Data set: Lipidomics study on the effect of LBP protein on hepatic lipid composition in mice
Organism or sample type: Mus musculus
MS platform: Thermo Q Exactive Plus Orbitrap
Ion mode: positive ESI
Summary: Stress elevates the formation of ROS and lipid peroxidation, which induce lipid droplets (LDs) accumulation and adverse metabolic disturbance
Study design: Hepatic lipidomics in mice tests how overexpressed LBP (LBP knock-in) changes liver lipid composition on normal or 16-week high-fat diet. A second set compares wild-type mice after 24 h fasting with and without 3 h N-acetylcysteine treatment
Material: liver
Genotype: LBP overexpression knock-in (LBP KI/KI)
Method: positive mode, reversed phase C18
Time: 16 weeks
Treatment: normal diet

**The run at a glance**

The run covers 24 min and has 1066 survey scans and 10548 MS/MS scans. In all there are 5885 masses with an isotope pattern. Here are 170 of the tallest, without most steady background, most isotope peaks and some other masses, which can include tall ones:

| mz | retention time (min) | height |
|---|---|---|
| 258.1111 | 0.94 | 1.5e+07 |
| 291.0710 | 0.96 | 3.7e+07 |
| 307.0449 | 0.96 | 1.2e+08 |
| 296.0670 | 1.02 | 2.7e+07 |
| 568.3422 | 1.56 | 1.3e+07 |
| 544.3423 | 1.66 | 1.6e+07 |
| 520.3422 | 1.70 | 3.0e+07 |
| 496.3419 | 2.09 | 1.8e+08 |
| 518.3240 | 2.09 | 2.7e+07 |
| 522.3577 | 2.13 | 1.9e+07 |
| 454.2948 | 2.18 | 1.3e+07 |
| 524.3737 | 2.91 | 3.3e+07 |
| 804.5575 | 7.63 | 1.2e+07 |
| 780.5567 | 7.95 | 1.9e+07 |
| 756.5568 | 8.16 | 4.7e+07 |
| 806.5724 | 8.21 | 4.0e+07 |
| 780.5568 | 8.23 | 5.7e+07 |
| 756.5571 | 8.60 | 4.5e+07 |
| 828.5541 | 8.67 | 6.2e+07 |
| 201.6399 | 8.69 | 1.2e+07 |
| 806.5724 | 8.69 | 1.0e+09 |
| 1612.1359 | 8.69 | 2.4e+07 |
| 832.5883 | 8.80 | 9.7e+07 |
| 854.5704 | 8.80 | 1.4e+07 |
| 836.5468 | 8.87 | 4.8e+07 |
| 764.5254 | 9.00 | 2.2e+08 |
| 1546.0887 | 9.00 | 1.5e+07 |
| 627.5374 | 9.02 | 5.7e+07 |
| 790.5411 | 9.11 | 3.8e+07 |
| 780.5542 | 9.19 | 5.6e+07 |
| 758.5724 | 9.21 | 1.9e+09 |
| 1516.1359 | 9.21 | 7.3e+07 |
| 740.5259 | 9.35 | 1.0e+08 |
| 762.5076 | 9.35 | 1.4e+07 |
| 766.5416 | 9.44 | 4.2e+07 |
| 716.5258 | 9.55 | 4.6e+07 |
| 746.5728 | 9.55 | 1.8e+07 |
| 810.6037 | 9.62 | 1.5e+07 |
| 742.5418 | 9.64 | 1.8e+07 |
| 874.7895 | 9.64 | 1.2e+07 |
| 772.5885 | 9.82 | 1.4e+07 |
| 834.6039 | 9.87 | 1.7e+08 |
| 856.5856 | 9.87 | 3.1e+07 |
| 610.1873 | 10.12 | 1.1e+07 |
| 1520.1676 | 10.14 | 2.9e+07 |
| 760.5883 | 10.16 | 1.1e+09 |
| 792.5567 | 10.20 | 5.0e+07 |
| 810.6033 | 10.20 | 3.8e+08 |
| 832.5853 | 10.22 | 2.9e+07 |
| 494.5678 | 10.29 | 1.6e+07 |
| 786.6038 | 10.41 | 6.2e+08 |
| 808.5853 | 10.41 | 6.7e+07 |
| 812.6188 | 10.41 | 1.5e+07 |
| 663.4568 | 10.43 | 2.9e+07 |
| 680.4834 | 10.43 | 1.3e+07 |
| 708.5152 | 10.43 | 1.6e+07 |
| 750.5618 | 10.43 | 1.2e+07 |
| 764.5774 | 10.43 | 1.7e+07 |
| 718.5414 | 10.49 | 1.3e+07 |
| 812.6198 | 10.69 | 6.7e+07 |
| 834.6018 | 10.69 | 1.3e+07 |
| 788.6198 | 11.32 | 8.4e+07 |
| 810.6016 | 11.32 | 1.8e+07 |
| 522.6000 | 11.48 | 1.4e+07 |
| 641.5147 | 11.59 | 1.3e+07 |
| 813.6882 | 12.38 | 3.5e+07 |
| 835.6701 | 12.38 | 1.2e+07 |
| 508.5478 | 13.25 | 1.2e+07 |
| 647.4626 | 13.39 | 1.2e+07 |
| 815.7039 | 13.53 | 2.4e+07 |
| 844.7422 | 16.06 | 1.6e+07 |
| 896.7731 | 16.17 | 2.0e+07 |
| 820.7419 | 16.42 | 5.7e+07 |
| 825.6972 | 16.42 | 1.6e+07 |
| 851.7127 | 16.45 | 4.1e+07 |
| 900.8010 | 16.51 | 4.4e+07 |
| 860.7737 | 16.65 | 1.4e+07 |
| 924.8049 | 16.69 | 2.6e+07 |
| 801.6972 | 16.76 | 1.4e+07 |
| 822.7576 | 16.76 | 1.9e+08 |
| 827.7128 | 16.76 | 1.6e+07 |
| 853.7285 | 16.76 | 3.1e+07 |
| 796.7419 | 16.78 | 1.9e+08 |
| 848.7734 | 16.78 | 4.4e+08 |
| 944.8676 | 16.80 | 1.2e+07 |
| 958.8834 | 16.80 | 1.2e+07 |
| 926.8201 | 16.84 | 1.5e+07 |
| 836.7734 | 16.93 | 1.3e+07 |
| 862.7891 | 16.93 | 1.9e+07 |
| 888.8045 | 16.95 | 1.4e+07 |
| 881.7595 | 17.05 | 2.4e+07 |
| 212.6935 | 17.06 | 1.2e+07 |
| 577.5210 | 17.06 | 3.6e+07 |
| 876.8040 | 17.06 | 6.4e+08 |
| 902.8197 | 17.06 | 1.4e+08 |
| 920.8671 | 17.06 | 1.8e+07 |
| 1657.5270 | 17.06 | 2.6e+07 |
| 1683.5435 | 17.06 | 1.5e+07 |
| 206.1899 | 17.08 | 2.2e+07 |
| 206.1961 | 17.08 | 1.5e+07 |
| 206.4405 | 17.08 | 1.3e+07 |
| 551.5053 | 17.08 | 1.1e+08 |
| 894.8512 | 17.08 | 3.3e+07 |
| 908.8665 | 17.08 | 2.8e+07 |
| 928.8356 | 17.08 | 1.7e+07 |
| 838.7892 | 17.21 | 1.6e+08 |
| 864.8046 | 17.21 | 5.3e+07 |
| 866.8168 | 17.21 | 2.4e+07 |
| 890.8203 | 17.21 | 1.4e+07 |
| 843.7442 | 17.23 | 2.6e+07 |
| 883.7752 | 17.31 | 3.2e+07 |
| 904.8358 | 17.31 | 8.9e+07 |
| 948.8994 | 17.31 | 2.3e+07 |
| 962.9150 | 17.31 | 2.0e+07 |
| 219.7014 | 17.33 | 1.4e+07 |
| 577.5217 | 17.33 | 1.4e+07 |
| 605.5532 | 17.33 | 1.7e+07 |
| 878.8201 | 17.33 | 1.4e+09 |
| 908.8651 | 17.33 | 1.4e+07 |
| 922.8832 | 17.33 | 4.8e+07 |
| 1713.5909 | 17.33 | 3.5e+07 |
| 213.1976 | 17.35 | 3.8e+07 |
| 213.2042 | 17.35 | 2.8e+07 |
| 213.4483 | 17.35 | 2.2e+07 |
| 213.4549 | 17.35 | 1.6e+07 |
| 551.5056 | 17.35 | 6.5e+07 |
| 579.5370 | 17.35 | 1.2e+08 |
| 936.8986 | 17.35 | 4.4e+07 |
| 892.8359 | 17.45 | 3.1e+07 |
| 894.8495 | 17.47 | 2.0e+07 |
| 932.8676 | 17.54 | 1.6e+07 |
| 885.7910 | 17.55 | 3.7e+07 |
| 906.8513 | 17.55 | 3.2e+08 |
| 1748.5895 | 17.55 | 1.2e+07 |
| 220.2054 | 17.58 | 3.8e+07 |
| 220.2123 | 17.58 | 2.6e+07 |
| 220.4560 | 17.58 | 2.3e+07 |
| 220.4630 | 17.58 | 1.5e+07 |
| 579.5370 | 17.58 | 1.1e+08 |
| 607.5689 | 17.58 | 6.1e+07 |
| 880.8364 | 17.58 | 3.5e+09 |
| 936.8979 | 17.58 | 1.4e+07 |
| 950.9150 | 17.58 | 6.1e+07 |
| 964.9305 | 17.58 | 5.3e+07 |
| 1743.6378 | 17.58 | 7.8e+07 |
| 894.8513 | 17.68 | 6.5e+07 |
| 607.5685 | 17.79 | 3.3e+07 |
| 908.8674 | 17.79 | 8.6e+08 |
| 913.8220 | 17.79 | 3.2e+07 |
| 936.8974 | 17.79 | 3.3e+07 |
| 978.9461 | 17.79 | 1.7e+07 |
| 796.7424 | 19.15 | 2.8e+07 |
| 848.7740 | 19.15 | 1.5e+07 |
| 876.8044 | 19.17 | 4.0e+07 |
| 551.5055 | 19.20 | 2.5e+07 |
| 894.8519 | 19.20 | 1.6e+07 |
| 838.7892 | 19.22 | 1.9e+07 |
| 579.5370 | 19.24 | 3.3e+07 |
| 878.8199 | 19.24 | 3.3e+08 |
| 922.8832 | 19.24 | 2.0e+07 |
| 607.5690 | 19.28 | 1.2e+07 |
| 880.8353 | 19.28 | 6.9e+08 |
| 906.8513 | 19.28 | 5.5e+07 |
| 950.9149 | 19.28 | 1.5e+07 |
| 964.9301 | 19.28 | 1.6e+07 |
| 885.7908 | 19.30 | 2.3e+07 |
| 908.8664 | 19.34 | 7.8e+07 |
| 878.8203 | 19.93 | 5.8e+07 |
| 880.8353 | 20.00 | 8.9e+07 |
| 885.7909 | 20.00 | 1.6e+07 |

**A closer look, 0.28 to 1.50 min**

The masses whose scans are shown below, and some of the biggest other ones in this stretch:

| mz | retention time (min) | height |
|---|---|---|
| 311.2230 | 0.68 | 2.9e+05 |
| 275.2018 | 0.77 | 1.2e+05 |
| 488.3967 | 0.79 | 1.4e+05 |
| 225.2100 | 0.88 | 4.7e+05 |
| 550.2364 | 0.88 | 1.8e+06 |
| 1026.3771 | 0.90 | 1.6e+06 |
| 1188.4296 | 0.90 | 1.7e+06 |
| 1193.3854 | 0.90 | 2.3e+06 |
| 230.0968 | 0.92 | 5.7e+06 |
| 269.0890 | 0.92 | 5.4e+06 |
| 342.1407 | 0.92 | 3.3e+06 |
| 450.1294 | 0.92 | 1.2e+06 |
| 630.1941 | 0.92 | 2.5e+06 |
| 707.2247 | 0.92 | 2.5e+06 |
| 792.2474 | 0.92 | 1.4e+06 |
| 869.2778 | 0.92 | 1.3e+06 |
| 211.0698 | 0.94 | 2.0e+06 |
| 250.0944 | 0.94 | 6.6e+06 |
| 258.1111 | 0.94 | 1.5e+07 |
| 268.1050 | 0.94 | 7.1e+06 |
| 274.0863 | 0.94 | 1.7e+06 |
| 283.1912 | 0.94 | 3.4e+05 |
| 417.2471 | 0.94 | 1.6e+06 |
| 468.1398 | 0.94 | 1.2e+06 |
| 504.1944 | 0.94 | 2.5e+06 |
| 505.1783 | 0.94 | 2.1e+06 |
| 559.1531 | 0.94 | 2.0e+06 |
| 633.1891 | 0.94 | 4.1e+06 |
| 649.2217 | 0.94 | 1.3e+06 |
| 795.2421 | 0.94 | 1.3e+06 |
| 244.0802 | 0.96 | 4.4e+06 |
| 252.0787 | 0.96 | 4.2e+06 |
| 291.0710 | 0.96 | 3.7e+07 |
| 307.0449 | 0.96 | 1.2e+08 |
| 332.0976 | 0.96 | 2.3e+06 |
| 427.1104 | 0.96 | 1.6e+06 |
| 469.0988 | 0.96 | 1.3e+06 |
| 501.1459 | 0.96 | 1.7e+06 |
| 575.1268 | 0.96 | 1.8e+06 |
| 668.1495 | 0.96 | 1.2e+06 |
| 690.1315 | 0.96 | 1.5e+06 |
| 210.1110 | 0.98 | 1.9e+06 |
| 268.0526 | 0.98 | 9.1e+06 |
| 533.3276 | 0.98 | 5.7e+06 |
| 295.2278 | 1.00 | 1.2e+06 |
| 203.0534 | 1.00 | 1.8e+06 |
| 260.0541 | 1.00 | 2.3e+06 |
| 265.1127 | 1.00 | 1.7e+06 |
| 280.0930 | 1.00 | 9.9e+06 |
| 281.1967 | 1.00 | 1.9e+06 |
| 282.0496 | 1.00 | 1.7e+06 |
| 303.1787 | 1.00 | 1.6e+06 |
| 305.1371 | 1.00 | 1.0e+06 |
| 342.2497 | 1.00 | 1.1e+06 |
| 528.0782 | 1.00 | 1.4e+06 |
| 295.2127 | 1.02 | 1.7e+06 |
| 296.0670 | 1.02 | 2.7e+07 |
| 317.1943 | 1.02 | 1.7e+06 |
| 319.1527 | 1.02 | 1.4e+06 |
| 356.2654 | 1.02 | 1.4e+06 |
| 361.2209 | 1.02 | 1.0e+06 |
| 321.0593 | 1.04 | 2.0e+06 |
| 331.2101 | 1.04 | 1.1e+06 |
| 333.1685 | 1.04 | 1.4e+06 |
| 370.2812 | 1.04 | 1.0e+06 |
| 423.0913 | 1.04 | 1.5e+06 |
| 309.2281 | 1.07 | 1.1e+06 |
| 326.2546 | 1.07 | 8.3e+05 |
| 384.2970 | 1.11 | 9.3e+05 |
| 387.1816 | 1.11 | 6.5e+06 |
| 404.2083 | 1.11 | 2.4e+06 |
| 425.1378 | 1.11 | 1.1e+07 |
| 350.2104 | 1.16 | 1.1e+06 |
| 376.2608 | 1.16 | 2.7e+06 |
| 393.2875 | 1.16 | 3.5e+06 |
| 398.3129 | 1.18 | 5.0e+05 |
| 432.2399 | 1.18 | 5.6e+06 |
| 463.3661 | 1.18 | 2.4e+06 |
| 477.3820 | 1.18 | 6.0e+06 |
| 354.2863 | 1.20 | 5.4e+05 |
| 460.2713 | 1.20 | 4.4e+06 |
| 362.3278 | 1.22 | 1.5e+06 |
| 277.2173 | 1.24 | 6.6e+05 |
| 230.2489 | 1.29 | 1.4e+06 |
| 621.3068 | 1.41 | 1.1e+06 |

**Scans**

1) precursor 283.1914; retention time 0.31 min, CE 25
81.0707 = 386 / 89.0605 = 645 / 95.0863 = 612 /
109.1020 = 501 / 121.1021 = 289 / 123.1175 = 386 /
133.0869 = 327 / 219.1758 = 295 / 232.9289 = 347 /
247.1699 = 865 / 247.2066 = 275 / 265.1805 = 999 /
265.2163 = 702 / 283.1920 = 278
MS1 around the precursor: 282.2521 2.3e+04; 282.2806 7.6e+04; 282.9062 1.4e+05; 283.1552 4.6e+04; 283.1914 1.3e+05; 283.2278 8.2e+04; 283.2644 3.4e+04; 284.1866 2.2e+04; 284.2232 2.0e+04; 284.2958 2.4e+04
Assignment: The ion is C16H27O4+. Estimated probability 0.99. The spectrum may be mixed.
Assigned peaks:
81.0707: C6H9+
95.0863: C7H11+
109.1020: C8H13+
121.1021: C9H13+
123.1175: C9H15+
219.1758: C15H23O+ (CH2O2 + H2O lost)
283.1920: C16H27O4+ precursor

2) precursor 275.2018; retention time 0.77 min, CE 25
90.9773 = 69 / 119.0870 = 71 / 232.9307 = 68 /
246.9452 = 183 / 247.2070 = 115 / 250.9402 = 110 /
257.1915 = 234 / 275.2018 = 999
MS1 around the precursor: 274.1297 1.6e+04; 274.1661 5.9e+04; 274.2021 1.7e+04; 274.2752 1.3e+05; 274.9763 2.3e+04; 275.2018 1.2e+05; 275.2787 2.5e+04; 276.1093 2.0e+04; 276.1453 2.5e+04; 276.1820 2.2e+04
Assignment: Ion formula probably C18H27O2+.

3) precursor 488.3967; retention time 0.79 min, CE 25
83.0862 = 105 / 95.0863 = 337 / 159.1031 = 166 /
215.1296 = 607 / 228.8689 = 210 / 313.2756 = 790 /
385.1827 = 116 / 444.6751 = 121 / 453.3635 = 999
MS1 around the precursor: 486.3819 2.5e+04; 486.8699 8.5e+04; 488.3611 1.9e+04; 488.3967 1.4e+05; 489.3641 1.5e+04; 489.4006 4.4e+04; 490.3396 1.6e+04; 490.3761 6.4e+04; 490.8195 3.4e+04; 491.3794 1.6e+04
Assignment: The ion is C27H54NO6+. Estimated probability 0.99. Class: Glycerolipids.
Assigned peaks:
83.0862: C6H11+
95.0863: C7H11+
159.1031: C8H15O3+
215.1296: C11H19O4+
313.2756: C19H37O3+

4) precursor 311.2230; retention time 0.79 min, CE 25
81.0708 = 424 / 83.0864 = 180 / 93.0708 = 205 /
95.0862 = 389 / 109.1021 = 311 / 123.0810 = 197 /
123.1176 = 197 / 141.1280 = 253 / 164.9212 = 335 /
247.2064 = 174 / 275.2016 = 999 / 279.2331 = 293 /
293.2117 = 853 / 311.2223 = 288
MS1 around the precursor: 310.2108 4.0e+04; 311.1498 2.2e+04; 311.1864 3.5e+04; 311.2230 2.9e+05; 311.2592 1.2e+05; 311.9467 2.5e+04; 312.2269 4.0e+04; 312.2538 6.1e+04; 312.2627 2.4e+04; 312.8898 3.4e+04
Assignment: The ion is C18H31O4+. Estimated probability 1.00.
Assigned peaks:
81.0708: C6H9+
83.0864: C6H11+
93.0708: C7H9+
95.0862: C7H11+
109.1021: C8H13+
123.0810: C8H11O+
123.1176: C9H15+
141.1280: C9H17O+
311.2223: C18H31O4+ precursor

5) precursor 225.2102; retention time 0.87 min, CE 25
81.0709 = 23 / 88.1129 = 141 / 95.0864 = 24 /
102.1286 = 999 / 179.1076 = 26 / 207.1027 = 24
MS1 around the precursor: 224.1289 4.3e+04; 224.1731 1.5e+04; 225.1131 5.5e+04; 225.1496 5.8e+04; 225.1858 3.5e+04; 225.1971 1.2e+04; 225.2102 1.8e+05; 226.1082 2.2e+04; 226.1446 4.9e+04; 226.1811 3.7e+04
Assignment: By mass alone: 102.1286 C6H16N+, 88.1129 C5H14N+. No formula scored well. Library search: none.

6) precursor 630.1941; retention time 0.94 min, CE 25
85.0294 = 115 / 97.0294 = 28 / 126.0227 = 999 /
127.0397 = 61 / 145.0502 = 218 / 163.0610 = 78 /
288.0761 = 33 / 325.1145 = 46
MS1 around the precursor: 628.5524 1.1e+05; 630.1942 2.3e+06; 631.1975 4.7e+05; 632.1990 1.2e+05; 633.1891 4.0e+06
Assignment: By mass alone: 127.0397 C6H7O3+, 85.0294 C4H5O2+. No formula scored well. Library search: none.

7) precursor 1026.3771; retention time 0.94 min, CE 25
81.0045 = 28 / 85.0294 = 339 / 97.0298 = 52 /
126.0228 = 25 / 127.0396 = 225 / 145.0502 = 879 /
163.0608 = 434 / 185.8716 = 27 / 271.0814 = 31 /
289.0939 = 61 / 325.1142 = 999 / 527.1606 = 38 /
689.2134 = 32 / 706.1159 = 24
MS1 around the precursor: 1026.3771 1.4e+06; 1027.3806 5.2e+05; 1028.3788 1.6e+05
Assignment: By mass alone: 97.0298 C5H5O2+, 85.0294 C4H5O2+. No formula scored well. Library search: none.

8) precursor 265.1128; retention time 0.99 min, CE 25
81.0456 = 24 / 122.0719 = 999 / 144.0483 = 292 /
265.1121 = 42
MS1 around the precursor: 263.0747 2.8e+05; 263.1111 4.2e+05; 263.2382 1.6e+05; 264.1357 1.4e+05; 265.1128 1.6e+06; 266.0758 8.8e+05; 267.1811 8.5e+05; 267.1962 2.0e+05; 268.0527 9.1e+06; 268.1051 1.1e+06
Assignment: The ion is C12H17N4OS+. Estimated probability 1.00.
Assigned peaks:
122.0719: C6H8N3+
144.0483: C6H10NOS+
265.1121: C12H17N4OS+ precursor

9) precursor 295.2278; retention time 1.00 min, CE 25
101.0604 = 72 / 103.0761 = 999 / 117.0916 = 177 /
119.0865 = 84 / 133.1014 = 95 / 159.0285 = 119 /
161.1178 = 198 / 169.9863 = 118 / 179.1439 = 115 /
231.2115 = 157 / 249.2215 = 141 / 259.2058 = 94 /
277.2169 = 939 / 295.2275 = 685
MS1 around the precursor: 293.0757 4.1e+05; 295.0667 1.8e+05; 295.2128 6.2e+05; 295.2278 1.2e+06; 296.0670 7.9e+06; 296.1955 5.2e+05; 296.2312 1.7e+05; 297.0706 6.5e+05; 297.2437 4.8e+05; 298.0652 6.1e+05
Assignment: The ion is C18H31O3+. Estimated probability 1.00.
Assigned peaks:
101.0604: C5H9O2+
103.0761: C5H11O2+
117.0916: C6H13O2+
119.0865: C9H11+
133.1014: C10H13+
161.1178: C8H17O3+
179.1439: C12H19O+
295.2275: C18H31O3+ precursor

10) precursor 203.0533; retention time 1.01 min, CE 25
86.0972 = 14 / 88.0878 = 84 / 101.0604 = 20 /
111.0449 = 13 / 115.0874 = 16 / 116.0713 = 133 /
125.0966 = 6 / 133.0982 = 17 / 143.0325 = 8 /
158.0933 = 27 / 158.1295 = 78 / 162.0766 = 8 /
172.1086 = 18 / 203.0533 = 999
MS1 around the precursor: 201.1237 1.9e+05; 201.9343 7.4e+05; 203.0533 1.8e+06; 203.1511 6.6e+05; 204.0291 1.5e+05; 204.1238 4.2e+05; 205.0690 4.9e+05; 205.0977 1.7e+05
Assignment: By mass alone: 101.0604 C5H9O2+. No formula scored well. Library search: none.

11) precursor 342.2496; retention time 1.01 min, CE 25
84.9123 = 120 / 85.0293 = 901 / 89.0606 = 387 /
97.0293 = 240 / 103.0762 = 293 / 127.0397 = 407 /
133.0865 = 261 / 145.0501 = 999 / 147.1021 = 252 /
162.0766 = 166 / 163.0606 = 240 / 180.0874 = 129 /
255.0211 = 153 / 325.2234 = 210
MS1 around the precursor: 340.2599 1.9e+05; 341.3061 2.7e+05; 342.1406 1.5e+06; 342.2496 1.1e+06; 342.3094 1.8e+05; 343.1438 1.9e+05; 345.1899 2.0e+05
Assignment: By mass alone: 127.0397 C6H7O3+, 103.0762 C5H11O2+, 97.0293 C5H5O2+, 89.0606 C4H9O2+, 85.0293 C4H5O2+. Possible markers: 89.0606 (polyethylene glycol unit). No formula scored well. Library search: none. The spectrum may be mixed.

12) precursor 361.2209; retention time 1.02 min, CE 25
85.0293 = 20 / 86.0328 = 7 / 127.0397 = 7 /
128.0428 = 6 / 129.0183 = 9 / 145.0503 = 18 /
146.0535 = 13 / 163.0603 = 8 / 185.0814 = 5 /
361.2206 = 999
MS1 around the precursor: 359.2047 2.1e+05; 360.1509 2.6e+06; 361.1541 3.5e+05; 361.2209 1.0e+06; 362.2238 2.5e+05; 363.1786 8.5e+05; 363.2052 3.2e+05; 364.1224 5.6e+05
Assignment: C16H34NaO7+; most likely C16H34O7 as [M+Na]+. No structure assigned. This ion alone may not settle the call. Estimated probability 0.91.
Assigned peaks:
85.0293: C4H5O2+
127.0397: C6H7O3+
129.0183: C5H5O4+
145.0503: C6H9O4+
185.0814: C9H13O4+
361.2206: C16H34NaO7+ precursor

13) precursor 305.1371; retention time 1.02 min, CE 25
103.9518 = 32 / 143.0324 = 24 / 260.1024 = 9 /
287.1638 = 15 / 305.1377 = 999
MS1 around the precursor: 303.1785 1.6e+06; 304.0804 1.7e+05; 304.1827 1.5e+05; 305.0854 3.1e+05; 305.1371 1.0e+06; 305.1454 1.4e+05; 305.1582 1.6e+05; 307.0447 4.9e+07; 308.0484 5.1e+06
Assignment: The ion is C12H26KO6+. This ion alone may not settle the call.

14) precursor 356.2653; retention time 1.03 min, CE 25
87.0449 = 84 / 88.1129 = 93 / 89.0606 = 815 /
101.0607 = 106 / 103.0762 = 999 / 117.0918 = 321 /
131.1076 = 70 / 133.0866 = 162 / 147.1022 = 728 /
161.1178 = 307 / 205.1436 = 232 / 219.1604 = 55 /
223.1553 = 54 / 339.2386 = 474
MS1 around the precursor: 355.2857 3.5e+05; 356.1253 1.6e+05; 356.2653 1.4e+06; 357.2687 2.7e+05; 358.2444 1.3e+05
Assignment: Appears at about the same time as scan 12, and together they fit one molecule, C16H34O7, as [M+Na]+ there and [M+NH4]+ here. That would make the ion C16H38NO7+.
Structure candidates for C16H34O7 [M+NH4]+, most likely first:
OCCCOCCCOCCCOCCCOCCOCCO (in silico) 0.07
CC(O)COC(C)COC(C)COC(C)COCCOCCO 0.04
not listed 0.89
Assigned peaks:
87.0449: C4H7O2+
89.0606: C4H9O2+
101.0607: C5H9O2+
103.0762: C5H11O2+
117.0918: C6H13O2+
131.1076: C7H15O2+
133.0866: C6H13O3+
147.1022: C7H15O3+
161.1178: C8H17O3+
223.1553: C10H23O5+

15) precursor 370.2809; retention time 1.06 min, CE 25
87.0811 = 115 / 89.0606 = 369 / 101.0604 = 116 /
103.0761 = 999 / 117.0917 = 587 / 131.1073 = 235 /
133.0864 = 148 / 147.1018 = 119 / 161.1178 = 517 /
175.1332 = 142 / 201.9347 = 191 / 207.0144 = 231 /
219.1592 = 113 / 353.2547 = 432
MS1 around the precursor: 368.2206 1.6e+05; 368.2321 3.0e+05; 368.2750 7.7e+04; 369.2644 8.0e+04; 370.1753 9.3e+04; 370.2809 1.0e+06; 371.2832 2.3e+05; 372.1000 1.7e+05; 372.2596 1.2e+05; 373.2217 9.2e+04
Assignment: C17H40NO7+; most likely C17H36O7 as [M+NH4]+. No structure assigned. Estimated probability 0.92.
Structure candidates for C17H36O7 [M+NH4]+, most likely first:
CCCOCCOCCOCCOCCOCCOCCOCC 0.28
not listed 0.72
Assigned peaks:
87.0811: C5H11O+
89.0606: C4H9O2+
101.0604: C5H9O2+
103.0761: C5H11O2+
117.0917: C6H13O2+
131.1073: C7H15O2+
133.0864: C6H13O3+
147.1018: C7H15O3+
161.1178: C8H17O3+

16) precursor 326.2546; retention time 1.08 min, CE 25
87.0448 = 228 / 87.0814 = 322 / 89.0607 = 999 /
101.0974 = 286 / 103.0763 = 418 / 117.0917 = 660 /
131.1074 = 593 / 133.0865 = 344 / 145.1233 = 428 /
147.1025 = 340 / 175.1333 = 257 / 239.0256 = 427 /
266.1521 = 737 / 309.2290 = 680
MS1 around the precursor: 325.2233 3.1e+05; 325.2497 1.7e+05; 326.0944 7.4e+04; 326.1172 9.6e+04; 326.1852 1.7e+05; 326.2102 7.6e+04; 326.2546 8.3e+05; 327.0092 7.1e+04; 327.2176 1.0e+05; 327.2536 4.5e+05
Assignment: C15H36NO6+; most likely C15H32O6 as [M+NH4]+. No structure assigned. Estimated probability 0.91.
Assigned peaks:
87.0448: C4H7O2+
87.0814: C5H11O+
89.0607: C4H9O2+
101.0974: C6H13O+
103.0763: C5H11O2+
117.0917: C6H13O2+
131.1074: C7H15O2+
133.0865: C6H13O3+
145.1233: C8H17O2+
147.1025: C7H15O3+
175.1333: C9H19O3+
309.2290: C15H33O6+ (NH3 lost)

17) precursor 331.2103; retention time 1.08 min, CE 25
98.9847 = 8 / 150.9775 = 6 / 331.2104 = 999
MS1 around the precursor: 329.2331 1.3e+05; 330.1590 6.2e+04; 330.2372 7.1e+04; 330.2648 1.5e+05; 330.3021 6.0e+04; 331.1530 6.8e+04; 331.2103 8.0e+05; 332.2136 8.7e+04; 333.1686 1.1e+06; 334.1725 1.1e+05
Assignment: Appears at about the same time as scan 16, and together they fit one molecule, C15H32O6, as [M+NH4]+ there and [M+Na]+ here. So this ion is probably C15H32NaO6+.

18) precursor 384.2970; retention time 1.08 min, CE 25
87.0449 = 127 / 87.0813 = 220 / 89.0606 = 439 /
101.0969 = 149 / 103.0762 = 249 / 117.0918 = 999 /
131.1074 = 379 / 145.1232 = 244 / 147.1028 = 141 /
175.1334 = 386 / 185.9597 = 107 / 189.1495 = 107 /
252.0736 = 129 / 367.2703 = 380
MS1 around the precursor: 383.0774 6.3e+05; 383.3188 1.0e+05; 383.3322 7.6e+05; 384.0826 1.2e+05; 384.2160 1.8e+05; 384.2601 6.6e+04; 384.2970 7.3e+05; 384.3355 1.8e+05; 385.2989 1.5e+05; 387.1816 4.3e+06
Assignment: C18H42NO7+; most likely C18H38O7 as [M+NH4]+. No structure assigned. Estimated probability 0.94.
Assigned peaks:
87.0449: C4H7O2+
87.0813: C5H11O+
89.0606: C4H9O2+
101.0969: C6H13O+
103.0762: C5H11O2+
117.0918: C6H13O2+
131.1074: C7H15O2+
145.1232: C8H17O2+
147.1028: C7H15O3+
175.1334: C9H19O3+
189.1495: C10H21O3+

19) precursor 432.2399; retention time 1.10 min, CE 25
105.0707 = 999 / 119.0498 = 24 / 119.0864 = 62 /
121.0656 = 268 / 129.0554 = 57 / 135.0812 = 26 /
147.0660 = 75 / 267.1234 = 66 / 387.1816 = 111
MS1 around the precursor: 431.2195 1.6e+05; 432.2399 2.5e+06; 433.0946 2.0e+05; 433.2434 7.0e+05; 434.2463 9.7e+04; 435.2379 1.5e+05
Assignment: C24H34NO6+; most likely C24H30O6 as [M+NH4]+. No structure assigned. Estimated probability 0.97.
Assigned peaks:
105.0707: C8H9+
119.0864: C9H11+
121.0656: C8H9O+
129.0554: C6H9O3+
147.0660: C6H11O4+

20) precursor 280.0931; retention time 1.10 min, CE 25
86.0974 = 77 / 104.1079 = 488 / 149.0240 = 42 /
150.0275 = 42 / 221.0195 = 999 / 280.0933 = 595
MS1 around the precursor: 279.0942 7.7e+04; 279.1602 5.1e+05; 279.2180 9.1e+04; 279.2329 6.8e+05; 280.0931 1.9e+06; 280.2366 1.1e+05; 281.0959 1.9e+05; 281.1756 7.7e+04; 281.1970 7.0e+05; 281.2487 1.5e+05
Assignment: C8H20NO6P, seen as [M+Na]+; assigned to Glycero-3-phosphocholine, C[N+](C)(C)CCOP(=O)([O-])OCC(O)CO. Estimated probability 0.98.
Structure candidates for C8H20NO6P [M+Na]+, most likely first:
Glycero-3-phosphocholine, C[N+](C)(C)CCOP(=O)([O-])OCC(O)CO 0.98
not listed 0.02
Assigned peaks:
86.0974: C5H12N+
104.1079: C5H14NO+ choline
221.0195: C5H11NaO6P+ from *CCOP(=O)([O-])OCC(O)CO
280.0933: C8H20NNaO6P+ precursor

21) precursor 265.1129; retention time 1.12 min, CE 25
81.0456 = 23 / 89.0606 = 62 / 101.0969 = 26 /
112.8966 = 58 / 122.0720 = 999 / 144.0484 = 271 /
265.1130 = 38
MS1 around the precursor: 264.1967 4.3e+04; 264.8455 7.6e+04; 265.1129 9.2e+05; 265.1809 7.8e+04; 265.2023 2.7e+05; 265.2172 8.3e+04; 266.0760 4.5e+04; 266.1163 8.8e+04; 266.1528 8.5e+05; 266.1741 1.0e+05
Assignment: The ion is C12H17N4OS+. Estimated probability 1.00.
Assigned peaks:
122.0720: C6H8N3+
144.0484: C6H10NOS+
265.1130: C12H17N4OS+ precursor

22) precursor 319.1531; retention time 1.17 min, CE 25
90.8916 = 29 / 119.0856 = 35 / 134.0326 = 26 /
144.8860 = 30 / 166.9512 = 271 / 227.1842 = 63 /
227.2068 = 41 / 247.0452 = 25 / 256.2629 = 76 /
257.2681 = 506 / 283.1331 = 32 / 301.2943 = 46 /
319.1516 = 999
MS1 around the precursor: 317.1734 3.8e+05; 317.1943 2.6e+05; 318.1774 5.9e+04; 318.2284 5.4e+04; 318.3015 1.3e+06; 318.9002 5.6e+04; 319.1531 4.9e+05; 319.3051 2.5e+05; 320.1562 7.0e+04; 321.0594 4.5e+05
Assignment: Ion formula probably C13H28KO6+. This ion alone may not settle the call.

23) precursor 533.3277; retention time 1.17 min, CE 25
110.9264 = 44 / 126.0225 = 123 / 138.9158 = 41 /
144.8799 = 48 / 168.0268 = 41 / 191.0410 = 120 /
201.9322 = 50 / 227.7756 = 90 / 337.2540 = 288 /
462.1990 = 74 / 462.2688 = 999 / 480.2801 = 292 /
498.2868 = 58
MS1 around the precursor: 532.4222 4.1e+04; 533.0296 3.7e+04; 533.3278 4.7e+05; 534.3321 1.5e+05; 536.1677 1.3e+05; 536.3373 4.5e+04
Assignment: Tentative: Taurocholic acid (C26H45NO7S, [M+NH4]+), CC(CCC(O)=NCCS(=O)(=O)O)C1CCC2C3C(O)CC4CC(O)CCC4(C)C3CC(O)C12C, or a close isomer.
Assigned peaks:
126.0225: C2H8NO3S+
337.2540: C16H37N2O3S+
480.2801: C26H42NO5S+ (2 H2O + NH3 lost)

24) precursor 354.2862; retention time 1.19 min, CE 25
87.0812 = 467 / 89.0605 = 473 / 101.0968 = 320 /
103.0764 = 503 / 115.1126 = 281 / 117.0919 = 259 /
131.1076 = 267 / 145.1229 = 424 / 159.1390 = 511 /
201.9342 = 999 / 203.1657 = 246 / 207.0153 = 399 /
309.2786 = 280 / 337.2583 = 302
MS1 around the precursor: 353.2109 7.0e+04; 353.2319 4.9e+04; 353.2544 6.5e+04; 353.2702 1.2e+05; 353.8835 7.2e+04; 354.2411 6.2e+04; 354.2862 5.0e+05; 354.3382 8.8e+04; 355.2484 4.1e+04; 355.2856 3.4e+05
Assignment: By mass alone: 131.1076 C7H15O2+, 117.0919 C6H13O2+, 115.1126 C7H15O+, 103.0764 C5H11O2+, 101.0968 C6H13O+, 89.0605 C4H9O2+, 87.0812 C5H11O+. Possible markers: 89.0605 (polyethylene glycol unit). No formula scored well. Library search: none.

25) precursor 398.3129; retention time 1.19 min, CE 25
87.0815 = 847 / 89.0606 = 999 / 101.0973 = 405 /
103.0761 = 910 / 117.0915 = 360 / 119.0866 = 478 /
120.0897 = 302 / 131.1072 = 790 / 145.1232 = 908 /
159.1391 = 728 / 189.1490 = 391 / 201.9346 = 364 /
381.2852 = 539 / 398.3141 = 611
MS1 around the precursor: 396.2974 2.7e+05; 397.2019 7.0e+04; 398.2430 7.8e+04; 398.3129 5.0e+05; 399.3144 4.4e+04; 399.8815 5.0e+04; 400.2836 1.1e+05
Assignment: C19H44NO7+; most likely C19H40O7 as [M+NH4]+. No structure assigned. Estimated probability 0.90. Class: Organooxygen compounds.
Structure candidates for C19H40O7 [M+NH4]+, most likely first:
CCCCOCCOCCOCCOCCOCCOCCOCCC 0.19
not listed 0.81
Assigned peaks:
87.0815: C5H11O+
89.0606: C4H9O2+
101.0973: C6H13O+
103.0761: C5H11O2+
117.0915: C6H13O2+
119.0866: C9H11+
131.1072: C7H15O2+
145.1232: C8H17O2+
159.1391: C9H19O2+
398.3141: C19H44NO7+ precursor

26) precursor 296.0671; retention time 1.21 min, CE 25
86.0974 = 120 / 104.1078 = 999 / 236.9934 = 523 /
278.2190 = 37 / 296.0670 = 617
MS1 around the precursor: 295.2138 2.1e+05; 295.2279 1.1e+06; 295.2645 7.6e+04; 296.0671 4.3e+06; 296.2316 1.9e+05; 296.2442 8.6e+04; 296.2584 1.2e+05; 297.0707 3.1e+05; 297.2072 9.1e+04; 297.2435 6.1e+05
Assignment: Appears at about the same time as scan 20, and together they fit one molecule, C8H20NO6P, as [M+Na]+ there and [M+K]+ here. C8H20NO6P, seen as [M+K]+; assigned to Glycero-3-phosphocholine, C[N+](C)(C)CCOP(=O)([O-])OCC(O)CO. Estimated probability 0.95. Class: Glycerophospholipids.
Structure candidates for C8H20NO6P [M+K]+, most likely first:
Glycero-3-phosphocholine, C[N+](C)(C)CCOP(=O)([O-])OCC(O)CO 0.95
not listed 0.05
Assigned peaks:
86.0974: C5H12N+
104.1078: C5H14NO+ choline
296.0670: C8H20KNO6P+ precursor

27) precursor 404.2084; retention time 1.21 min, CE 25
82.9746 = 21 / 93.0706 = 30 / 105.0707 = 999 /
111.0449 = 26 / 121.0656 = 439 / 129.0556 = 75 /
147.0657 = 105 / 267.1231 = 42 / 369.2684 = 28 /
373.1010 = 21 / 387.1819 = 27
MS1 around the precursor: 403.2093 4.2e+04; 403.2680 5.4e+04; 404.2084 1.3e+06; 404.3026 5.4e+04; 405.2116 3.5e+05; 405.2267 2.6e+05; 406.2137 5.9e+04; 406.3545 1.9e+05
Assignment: C22H30NO6+; most likely C22H26O6 as [M+NH4]+. No structure assigned. Estimated probability 0.96.
Structure candidates for C22H26O6 [M+NH4]+, most likely first:
Cc1ccc(C2OC3COC(c4ccc(C)cc4)OC3C(C(O)CO)O2)cc1 0.47
Cc1ccc(C2OCC(C(O)C(O)C3COC(c4ccc(C)cc4)O3)O2)cc1 0.09
Cc1ccccc1C1OC2COC(c3ccccc3C)OC2C(C(O)CO)O1 0.04
Cc1ccc(C2OCC(C3OC(c4ccc(C)cc4)OC3C(O)CO)O2)cc1 0.03
not listed 0.37
Assigned peaks:
105.0707: C8H9+
121.0656: C8H9O+
129.0556: C6H9O3+
147.0657: C6H11O4+

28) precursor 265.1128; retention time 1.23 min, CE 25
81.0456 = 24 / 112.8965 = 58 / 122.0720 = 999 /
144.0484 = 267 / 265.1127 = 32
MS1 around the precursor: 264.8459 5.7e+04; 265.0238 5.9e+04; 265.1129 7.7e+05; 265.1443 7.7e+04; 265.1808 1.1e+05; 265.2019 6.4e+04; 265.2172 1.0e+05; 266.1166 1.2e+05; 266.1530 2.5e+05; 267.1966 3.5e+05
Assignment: The ion is C12H17N4OS+. Estimated probability 1.00.
Assigned peaks:
122.0720: C6H8N3+
144.0484: C6H10NOS+
265.1127: C12H17N4OS+ precursor

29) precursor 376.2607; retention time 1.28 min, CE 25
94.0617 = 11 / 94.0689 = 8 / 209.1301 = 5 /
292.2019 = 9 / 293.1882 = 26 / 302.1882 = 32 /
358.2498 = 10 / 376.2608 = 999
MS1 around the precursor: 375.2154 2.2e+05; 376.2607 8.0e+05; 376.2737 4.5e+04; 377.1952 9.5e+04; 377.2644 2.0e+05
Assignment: The ion is C21H34N3O3+. Estimated probability 0.93.
Assigned peaks:
209.1301: C11H17N2O2+
293.1882: C16H25N2O3+ (C5H9N lost)
302.1882: C17H24N3O2+ (C4H10O lost)
376.2608: C21H34N3O3+ precursor

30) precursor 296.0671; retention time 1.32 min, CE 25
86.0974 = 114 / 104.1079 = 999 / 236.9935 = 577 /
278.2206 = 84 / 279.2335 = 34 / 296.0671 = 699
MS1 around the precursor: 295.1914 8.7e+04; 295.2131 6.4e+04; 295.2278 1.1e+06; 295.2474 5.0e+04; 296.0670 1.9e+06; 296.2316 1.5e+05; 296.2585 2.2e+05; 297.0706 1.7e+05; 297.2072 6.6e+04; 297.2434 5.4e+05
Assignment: This mass peaks at the same time as that of scan 20, and together they fit one molecule, C8H20NO6P, as [M+Na]+ there and [M+K]+ here. C8H20NO6P, seen as [M+K]+; assigned to Glycero-3-phosphocholine, C[N+](C)(C)CCOP(=O)([O-])OCC(O)CO. Estimated probability 0.95.
Structure candidates for C8H20NO6P [M+K]+, most likely first:
Glycero-3-phosphocholine, C[N+](C)(C)CCOP(=O)([O-])OCC(O)CO 0.95
not listed 0.05
Assigned peaks:
86.0974: C5H12N+
104.1079: C5H14NO+ choline
236.9935: C5H11KO6P+ from *CCOP(=O)([O-])OCC(O)CO
296.0671: C8H20KNO6P+ precursor

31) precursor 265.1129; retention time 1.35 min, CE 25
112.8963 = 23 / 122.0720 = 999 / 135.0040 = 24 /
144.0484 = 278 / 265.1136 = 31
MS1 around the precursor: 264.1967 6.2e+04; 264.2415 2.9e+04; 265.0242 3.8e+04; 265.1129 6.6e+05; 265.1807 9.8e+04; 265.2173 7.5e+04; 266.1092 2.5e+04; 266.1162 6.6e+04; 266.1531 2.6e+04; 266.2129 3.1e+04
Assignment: The ion is C12H17N4OS+. Estimated probability 1.00.
Assigned peaks:
122.0720: C6H8N3+
144.0484: C6H10NOS+
265.1136: C12H17N4OS+ precursor

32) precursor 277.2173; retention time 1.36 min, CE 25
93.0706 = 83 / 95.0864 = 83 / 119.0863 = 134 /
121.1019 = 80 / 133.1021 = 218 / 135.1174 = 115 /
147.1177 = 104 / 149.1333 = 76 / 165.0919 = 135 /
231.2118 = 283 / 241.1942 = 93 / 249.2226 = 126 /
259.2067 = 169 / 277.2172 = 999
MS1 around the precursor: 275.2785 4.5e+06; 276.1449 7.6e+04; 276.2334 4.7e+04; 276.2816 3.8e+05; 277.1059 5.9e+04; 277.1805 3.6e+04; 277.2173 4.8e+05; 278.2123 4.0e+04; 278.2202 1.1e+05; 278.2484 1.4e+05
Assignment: The ion is C18H29O2+. Estimated probability 1.00.
Assigned peaks:
93.0706: C7H9+
95.0864: C7H11+
119.0863: C9H11+
121.1019: C9H13+
133.1021: C10H13+
135.1174: C10H15+
147.1177: C11H15+
149.1333: C11H17+
165.0919: C10H13O2+
231.2118: C17H27+ (CH2O2 lost)
249.2226: C17H29O+ (CO lost)
277.2172: C18H29O2+ precursor

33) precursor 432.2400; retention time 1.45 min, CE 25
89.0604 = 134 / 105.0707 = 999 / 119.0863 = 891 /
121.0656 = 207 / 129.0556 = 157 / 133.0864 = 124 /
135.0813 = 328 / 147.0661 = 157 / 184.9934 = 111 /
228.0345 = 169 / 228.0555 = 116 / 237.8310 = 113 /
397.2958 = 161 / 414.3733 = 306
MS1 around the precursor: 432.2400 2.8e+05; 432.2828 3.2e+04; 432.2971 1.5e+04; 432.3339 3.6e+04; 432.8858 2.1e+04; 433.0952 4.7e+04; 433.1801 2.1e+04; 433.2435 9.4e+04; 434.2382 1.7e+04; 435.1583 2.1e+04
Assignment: C24H34NO6+; most likely C24H30O6 as [M+NH4]+. No structure assigned. Estimated probability 0.82.
Assigned peaks:
105.0707: C8H9+
119.0863: C9H11+
121.0656: C8H9O+
129.0556: C6H9O3+
135.0813: C9H11O+
147.0661: C6H11O4+

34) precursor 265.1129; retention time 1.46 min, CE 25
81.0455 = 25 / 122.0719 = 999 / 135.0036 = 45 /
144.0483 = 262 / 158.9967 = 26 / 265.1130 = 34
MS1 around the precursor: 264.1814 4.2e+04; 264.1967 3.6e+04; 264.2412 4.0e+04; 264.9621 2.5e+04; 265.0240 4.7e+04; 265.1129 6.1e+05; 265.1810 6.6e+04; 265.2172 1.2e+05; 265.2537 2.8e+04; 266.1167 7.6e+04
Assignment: The ion is C12H17N4OS+. Estimated probability 1.00. Class: Diazines.
Assigned peaks:
122.0719: C6H8N3+
144.0483: C6H10NOS+
265.1130: C12H17N4OS+ precursor

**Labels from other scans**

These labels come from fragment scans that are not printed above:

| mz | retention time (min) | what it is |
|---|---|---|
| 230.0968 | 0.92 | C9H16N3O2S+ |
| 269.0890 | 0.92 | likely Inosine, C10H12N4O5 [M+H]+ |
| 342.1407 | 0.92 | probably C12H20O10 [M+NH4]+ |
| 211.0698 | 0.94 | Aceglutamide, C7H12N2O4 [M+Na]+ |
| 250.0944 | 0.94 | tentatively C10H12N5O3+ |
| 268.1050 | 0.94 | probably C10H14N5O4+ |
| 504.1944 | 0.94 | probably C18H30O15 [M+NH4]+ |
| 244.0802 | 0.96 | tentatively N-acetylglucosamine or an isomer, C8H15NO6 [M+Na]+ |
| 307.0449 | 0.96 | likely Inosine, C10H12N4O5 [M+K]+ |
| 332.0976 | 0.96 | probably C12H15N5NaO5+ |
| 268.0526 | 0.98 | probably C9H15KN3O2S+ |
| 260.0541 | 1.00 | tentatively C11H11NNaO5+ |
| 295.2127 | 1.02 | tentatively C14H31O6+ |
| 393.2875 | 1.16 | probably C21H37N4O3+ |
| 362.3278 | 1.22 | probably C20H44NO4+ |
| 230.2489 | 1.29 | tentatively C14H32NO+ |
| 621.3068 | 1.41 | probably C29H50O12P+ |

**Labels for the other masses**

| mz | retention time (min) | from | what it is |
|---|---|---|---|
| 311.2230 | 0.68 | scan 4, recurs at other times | C18H31O4+ (perhaps background, or a peak's tail) |
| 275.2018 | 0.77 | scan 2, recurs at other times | tentatively C18H27O2+ (perhaps background, or a peak's tail) |
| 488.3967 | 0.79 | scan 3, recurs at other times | C27H54NO6+ (perhaps background, or a peak's tail) |
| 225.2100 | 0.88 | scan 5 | unknown |
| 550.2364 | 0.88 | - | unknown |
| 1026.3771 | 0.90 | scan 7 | unknown |
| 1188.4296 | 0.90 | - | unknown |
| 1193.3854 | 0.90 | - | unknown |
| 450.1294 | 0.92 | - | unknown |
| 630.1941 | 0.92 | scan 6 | unknown |
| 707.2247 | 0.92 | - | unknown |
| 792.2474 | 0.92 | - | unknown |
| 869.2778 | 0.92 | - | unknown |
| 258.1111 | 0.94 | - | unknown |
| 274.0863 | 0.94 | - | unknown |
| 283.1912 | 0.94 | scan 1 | C16H27O4+ (the spectrum may be mixed) |
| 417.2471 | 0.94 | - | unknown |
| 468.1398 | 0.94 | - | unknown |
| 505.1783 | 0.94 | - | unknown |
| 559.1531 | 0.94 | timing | probably [2M+Na]+ of the molecule that gives 307.0449 (likely Inosine) |
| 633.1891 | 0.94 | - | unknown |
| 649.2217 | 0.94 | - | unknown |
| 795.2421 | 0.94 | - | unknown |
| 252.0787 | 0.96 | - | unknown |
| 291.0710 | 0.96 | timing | probably [M+Na]+ of the molecule that gives 307.0449 (likely Inosine) |
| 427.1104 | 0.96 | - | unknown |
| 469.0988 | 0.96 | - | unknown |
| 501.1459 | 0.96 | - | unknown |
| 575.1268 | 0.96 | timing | probably [2M+K]+ of the molecule that gives 307.0449 (likely Inosine) |
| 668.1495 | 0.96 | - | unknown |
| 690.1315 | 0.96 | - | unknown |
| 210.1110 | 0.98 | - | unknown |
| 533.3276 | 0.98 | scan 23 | tentatively Taurocholic acid or an isomer, C26H45NO7S [M+NH4]+ |
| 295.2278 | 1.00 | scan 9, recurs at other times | C18H31O3+ (perhaps background, or a peak's tail) |
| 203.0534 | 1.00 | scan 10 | unknown |
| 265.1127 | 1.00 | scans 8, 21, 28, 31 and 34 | C12H17N4OS+ |
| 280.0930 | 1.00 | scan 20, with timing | probably [M+Na]+ of the molecule that gives 296.0670 (Glycero-3-phosphocholine) |
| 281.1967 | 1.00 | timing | probably [M+H]+ of the molecule that gives 319.1527 (tentatively C13H28O6) |
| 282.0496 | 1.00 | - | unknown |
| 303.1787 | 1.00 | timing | probably [M+Na]+ of the molecule that gives 319.1527 (tentatively C13H28O6) |
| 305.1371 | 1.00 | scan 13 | probably C12H26KO6+ |
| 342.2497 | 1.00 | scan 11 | unknown |
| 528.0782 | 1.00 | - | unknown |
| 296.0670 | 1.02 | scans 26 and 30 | Glycero-3-phosphocholine, C8H20NO6P [M+K]+ |
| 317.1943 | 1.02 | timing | probably [M+Na]+ of the molecule that gives 295.2127 (tentatively C14H30O6) |
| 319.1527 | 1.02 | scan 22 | tentatively C13H28KO6+, which with 281.1967 and 303.1787 fits [M+K]+ of C13H28O6 |
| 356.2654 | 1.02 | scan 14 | probably C16H34O7 [M+NH4]+ |
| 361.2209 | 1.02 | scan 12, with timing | probably [M+Na]+ of the molecule that gives 356.2654 (C16H34O7) |
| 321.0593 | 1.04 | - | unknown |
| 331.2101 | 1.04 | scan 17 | probably C15H32O6 [M+Na]+ |
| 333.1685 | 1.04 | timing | probably [M+K]+ of the molecule that gives 295.2127 (tentatively C14H30O6) |
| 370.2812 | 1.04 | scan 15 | probably C17H36O7 [M+NH4]+ |
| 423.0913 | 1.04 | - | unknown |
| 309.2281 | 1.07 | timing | probably [M+H]+ of the molecule that gives 331.2101 (C15H32O6) |
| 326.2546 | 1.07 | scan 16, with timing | probably [M+NH4]+ of the molecule that gives 331.2101 (C15H32O6) |
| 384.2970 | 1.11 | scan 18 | probably C18H38O7 [M+NH4]+ |
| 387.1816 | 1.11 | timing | probably [M+H]+ of the molecule that gives 404.2083 (C22H26O6) |
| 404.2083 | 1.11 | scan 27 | probably C22H26O6 [M+NH4]+ |
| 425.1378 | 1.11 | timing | probably [M+K]+ of the molecule that gives 404.2083 (C22H26O6) |
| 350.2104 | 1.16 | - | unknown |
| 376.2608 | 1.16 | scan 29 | C21H34N3O3+ |
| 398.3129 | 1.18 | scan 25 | probably C19H40O7 [M+NH4]+ |
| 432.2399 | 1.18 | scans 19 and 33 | probably C24H30O6 [M+NH4]+ |
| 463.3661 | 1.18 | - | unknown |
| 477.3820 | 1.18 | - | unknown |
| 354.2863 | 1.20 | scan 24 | unknown |
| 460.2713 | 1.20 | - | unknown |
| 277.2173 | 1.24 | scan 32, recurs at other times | C18H29O2+ (perhaps background, or a peak's tail) |

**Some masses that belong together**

- At 0.96 min, 4 masses probably come from one molecule, likely Inosine (C10H12N4O5): 307.0449 [M+K]+, 291.0710 [M+Na]+, 559.1531 [2M+Na]+ and 575.1268 [2M+K]+.
- At 1.02 min, 2 masses probably come from one molecule, Glycero-3-phosphocholine (C8H20NO6P): 296.0670 [M+K]+ and 280.0930 [M+Na]+.
- At 1.02 min, 2 masses probably come from one molecule, C16H34O7: 356.2654 [M+NH4]+ and 361.2209 [M+Na]+.
- At 1.02 min, 3 masses probably come from one molecule, C13H28O6: 319.1527 [M+K]+, 281.1967 [M+H]+ and 303.1787 [M+Na]+.
- At 1.02 min, 3 masses probably come from one molecule, C14H30O6: 295.2127 [M+H]+, 317.1943 [M+Na]+ and 333.1685 [M+K]+.
- At 1.04 min, 3 masses probably come from one molecule, C15H32O6: 331.2101 [M+Na]+, 309.2281 [M+H]+ and 326.2546 [M+NH4]+.
- At 1.11 min, 3 masses probably come from one molecule, C22H26O6: 404.2083 [M+NH4]+, 387.1816 [M+H]+ and 425.1378 [M+K]+.